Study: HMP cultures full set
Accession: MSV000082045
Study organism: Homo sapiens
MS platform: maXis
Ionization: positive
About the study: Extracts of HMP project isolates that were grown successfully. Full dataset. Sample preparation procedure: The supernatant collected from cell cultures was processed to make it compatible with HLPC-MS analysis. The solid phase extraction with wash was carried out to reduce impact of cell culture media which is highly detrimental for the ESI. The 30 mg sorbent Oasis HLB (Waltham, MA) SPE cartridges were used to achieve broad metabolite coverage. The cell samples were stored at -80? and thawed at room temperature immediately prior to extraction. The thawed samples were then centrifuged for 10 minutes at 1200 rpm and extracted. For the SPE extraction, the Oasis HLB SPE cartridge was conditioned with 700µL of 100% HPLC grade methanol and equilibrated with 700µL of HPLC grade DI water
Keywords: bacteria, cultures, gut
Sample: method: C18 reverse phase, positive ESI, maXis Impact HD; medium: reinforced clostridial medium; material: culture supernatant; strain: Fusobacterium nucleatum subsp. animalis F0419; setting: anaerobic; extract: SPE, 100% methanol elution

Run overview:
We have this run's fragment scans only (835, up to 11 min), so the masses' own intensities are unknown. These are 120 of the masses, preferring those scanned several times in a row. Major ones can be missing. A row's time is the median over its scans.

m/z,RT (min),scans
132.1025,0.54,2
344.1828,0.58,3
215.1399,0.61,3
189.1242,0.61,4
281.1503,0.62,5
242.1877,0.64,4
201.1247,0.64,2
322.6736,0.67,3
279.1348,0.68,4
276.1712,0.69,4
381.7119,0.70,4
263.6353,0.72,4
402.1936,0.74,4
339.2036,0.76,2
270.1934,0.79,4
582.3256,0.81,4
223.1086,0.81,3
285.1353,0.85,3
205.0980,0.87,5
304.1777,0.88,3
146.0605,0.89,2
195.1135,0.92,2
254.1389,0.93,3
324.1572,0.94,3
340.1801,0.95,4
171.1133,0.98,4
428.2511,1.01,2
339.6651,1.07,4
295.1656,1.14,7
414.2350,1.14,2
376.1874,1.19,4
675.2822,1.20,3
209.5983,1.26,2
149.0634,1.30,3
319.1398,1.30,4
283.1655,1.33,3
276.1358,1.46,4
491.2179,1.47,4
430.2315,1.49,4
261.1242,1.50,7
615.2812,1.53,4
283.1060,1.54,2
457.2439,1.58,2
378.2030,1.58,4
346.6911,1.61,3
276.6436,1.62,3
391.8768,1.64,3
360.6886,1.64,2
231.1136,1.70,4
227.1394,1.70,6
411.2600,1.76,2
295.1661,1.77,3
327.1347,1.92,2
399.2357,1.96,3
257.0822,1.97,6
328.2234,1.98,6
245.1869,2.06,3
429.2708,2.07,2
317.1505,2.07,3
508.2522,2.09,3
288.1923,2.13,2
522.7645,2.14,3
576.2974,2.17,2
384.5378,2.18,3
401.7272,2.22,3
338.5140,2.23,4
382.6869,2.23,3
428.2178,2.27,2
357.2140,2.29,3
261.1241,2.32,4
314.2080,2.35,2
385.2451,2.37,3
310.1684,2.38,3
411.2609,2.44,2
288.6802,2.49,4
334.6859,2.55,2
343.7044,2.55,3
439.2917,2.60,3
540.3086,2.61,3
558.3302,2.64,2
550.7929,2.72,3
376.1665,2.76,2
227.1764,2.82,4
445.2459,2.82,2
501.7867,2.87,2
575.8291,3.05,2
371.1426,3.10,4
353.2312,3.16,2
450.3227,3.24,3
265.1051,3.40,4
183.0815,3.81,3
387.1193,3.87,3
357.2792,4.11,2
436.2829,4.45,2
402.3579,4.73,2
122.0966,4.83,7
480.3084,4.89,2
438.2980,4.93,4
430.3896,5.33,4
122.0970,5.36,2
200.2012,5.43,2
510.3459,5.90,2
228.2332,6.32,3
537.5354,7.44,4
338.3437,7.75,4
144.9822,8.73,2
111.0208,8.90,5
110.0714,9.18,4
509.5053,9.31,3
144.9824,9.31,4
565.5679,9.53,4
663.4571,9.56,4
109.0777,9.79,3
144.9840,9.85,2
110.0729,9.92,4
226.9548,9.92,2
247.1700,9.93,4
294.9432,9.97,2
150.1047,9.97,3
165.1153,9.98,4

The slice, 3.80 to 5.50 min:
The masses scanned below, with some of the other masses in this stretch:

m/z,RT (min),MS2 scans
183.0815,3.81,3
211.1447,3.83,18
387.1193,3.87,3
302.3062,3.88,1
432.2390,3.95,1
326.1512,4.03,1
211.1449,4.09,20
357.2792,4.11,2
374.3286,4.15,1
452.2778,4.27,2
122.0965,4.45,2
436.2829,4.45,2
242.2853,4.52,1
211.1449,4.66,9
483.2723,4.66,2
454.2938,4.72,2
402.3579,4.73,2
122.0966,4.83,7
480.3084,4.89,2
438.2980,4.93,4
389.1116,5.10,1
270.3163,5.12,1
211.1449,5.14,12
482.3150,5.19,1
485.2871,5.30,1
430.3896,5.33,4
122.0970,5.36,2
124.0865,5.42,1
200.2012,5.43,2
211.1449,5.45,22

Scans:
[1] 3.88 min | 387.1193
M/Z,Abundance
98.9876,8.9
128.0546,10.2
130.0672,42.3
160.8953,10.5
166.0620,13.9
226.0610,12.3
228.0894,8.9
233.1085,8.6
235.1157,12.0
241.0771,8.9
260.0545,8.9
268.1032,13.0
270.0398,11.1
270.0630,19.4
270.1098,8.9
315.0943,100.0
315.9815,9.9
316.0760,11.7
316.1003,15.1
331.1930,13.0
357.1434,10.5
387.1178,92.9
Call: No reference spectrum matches. No formula scored well.

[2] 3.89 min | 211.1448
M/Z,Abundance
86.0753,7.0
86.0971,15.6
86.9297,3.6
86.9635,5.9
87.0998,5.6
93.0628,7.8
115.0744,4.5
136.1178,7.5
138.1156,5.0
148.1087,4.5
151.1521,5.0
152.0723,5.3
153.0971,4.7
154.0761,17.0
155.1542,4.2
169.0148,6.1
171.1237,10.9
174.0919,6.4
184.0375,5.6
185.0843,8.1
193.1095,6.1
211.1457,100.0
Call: Ion formula C11H19N2O2+; adduct and structure open. A better scan would help confirm this.

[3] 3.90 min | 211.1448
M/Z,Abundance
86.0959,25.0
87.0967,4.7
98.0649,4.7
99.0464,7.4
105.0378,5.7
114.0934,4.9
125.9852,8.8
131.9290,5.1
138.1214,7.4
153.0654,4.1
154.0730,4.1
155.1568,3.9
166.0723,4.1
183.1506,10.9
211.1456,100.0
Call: Tentatively Cyclo(proline-leucine), CC(C)CC1NC(=O)C2CCCN2C1=O or a related isomer (C11H18N2O2, [M+H]+).

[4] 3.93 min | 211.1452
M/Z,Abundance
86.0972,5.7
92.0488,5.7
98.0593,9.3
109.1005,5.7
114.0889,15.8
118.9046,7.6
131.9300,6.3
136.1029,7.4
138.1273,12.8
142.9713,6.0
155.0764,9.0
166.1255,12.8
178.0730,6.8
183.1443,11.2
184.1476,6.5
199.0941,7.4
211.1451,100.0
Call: Tentative composition C11H19N2O2+.

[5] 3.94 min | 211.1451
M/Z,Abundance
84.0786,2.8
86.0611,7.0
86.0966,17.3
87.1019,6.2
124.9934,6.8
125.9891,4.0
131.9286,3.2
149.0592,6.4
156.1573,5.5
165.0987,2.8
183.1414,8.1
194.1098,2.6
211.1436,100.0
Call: Ion formula C11H19N2O2+; adduct and structure open. A better scan would help confirm this.

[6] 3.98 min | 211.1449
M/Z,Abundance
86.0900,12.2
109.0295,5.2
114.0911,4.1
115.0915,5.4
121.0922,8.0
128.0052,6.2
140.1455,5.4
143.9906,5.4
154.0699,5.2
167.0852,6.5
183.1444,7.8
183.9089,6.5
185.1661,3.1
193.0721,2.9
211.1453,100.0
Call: Ion formula C11H19N2O2+; adduct and structure open. A better scan would help confirm this.

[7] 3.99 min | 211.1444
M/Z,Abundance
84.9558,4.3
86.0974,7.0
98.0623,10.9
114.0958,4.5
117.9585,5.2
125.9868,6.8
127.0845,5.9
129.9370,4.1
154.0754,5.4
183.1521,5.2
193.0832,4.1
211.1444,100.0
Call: Ion formula C11H19N2O2+; adduct and structure open.

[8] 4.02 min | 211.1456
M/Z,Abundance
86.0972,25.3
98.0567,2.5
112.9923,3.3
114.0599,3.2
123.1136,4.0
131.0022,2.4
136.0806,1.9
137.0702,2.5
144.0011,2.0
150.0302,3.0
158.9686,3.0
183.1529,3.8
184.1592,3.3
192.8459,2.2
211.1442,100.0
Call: Ion formula C11H19N2O2+; adduct and structure open. A better scan would help confirm this.

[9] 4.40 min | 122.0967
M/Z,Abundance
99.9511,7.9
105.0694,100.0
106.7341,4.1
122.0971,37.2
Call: Ion formula C8H12N+; adduct and structure open.

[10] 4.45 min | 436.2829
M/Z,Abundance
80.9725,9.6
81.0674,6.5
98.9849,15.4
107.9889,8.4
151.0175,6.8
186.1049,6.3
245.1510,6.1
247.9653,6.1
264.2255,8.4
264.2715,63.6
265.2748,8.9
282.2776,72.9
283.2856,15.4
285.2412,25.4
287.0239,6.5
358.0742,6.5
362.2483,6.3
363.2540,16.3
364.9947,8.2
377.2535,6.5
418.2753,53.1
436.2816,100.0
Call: Likely formula C21H42NO6P ([M+H]+, ion C21H43NO6P+).

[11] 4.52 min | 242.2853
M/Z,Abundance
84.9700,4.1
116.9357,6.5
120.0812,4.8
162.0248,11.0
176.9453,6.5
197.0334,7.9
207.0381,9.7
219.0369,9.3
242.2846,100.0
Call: Tentative composition C16H36N+.

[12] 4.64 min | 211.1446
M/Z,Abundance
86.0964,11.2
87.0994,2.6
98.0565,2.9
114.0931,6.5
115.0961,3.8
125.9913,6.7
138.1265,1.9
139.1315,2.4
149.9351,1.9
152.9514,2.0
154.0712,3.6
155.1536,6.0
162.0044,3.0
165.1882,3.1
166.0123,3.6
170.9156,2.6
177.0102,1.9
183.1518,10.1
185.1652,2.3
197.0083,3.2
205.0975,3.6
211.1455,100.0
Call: Tentatively Cyclo(proline-leucine), CC(C)CC1NC(=O)C2CCCN2C1=O or a related isomer (C11H18N2O2, [M+H]+).

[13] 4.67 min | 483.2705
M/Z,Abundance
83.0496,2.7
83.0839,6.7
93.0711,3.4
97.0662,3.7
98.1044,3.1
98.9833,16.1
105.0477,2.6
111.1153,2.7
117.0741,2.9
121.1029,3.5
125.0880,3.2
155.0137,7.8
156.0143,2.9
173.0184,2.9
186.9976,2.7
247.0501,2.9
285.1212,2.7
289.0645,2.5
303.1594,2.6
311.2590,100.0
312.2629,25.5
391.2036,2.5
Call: Likely the lipid LPG 16:1 (C22H43O9P, [M+H]+). A better scan would help confirm this.

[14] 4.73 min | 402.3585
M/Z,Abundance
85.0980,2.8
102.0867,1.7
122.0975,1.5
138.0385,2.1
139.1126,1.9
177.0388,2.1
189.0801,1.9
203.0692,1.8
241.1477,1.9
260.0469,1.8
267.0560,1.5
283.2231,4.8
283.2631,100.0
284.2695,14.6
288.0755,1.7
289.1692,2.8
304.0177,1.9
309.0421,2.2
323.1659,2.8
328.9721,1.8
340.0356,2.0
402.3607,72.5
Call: Tentative composition C23H48NO4+. A better scan would help confirm this.

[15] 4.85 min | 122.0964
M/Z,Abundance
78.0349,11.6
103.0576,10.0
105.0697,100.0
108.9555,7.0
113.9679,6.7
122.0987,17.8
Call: Likely formula C8H11N ([M+H]+, ion C8H12N+).
Ranked candidates for C8H11N [M+H]+:
- Phenethylamine, NCCc1ccccc1, p=0.18
- 2,5-Xylidine, Cc1ccc(C)c(N)c1, p=0.11
- Phenylethylamine, CC(N)c1ccccc1, p=0.09
- 2,3-Xylidine, Cc1cccc(N)c1C, p=0.06
- 2-methyl-6-methylidenecyclohexa-2,4-dien-1-amine, C=C1C=CC=C(C)C1N, p=0.04
- not listed, p=0.52

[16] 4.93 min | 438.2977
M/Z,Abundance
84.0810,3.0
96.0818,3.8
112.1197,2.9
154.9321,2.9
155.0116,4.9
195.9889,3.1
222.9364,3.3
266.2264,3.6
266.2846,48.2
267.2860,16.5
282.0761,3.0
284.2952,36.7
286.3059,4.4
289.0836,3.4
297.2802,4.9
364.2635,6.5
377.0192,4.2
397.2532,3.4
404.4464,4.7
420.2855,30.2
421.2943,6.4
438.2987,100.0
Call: Tentatively the lipid LPE O-16:1 (C21H44NO6P, [M+H]+).

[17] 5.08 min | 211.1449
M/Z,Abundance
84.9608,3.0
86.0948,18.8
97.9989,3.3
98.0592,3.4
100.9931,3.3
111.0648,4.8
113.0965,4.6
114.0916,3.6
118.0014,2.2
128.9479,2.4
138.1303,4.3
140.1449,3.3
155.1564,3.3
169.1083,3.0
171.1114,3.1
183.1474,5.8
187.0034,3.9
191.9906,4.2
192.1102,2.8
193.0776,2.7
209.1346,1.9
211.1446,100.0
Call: Ion formula C11H19N2O2+; adduct and structure open.

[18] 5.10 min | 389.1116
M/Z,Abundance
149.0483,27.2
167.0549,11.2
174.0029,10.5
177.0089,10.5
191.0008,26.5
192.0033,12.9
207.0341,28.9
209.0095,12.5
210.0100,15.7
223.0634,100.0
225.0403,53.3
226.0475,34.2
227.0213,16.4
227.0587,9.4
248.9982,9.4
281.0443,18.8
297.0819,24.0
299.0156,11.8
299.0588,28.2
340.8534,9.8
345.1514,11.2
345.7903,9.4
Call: Reads as siloxane background ion.

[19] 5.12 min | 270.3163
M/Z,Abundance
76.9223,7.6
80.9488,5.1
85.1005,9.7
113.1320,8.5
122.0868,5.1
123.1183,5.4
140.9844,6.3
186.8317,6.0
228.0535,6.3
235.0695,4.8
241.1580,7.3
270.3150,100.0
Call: Ion formula C18H40N+; adduct and structure open.

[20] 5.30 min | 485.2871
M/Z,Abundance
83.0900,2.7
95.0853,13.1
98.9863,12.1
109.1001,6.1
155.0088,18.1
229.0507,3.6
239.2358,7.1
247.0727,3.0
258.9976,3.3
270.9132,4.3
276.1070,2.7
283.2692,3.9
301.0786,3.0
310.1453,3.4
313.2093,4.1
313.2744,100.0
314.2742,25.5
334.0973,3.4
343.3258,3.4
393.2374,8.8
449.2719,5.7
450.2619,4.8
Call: Tentatively the lipid LPG 16:0 (C22H45O9P, [M+H]+).

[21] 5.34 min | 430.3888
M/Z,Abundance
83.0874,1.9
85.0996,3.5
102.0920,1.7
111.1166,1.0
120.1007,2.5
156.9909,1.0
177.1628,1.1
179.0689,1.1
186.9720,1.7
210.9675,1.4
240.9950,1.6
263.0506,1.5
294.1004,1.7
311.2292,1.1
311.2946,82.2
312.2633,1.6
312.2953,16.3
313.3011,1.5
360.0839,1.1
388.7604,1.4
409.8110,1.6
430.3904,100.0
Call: Ion formula C25H52NO4+; adduct and structure open. A better scan would help confirm this.
Ranked candidates for C25H52NO4 [M]+:
- bis(2-hydroxyethyl)-methyl-(2-octadecanoyloxyethyl)azanium, CCCCCCCCCCCCCCCCCC(=O)OCC[N+](C)(CCO)CCO, p=0.35
- not listed, p=0.65

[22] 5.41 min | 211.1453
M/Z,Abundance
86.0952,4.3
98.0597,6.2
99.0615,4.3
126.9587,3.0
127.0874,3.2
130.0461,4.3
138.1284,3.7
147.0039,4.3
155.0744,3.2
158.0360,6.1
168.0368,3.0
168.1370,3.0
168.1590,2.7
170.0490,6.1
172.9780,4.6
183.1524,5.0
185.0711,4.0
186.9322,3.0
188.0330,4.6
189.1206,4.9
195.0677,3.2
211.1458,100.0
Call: Ion formula C11H19N2O2+; adduct and structure open. A better scan would help confirm this.

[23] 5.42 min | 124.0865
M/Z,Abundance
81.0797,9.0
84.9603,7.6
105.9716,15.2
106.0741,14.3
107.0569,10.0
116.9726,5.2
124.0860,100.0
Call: Tentative composition C6H10N3+.

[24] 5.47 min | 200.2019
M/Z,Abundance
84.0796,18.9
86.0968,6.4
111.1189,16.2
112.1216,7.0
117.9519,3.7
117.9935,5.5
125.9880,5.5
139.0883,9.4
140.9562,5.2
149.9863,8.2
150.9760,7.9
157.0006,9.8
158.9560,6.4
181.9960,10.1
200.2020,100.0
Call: Ion formula C12H26NO+; adduct and structure open. A better scan would help confirm this.

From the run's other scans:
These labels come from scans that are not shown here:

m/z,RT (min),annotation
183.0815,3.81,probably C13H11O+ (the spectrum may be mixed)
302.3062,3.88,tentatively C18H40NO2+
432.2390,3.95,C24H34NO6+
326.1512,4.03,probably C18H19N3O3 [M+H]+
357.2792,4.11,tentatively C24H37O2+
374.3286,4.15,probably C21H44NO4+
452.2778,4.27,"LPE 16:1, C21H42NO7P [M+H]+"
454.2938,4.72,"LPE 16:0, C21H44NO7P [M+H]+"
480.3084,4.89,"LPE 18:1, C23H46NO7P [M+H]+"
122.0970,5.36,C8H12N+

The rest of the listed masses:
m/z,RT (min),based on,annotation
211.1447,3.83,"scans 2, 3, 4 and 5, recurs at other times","tentatively Cyclo(proline-leucine) or an isomer, C11H18N2O2 [M+H]+ (perhaps background, or a peak's tail)"
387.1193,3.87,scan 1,unassigned
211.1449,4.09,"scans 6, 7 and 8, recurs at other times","probably C11H19N2O2+ (perhaps background, or a peak's tail)"
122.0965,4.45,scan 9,C8H12N+
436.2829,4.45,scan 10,probably C21H42NO6P [M+H]+
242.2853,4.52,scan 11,tentatively C16H36N+
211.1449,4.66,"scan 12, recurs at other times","tentatively Cyclo(proline-leucine) or an isomer, C11H18N2O2 [M+H]+ (perhaps background, or a peak's tail)"
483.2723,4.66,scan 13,"likely LPG 16:1, C22H43O9P [M+H]+"
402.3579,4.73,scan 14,tentatively C23H48NO4+
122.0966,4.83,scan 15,probably C8H11N [M+H]+
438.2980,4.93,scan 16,"tentatively LPE O-16:1, C21H44NO6P [M+H]+"
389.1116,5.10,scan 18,probably a siloxane background ion
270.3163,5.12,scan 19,probably C18H40N+
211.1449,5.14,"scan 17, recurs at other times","probably C11H19N2O2+ (perhaps background, or a peak's tail)"
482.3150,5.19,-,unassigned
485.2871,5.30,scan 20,"tentatively LPG 16:0, C22H45O9P [M+H]+"
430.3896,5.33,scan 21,probably C25H52NO4+
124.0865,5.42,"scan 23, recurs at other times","tentatively C6H10N3+ (perhaps background, or a peak's tail)"
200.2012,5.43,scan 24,probably C12H26NO+
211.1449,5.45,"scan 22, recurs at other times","probably C11H19N2O2+ (perhaps background, or a peak's tail)"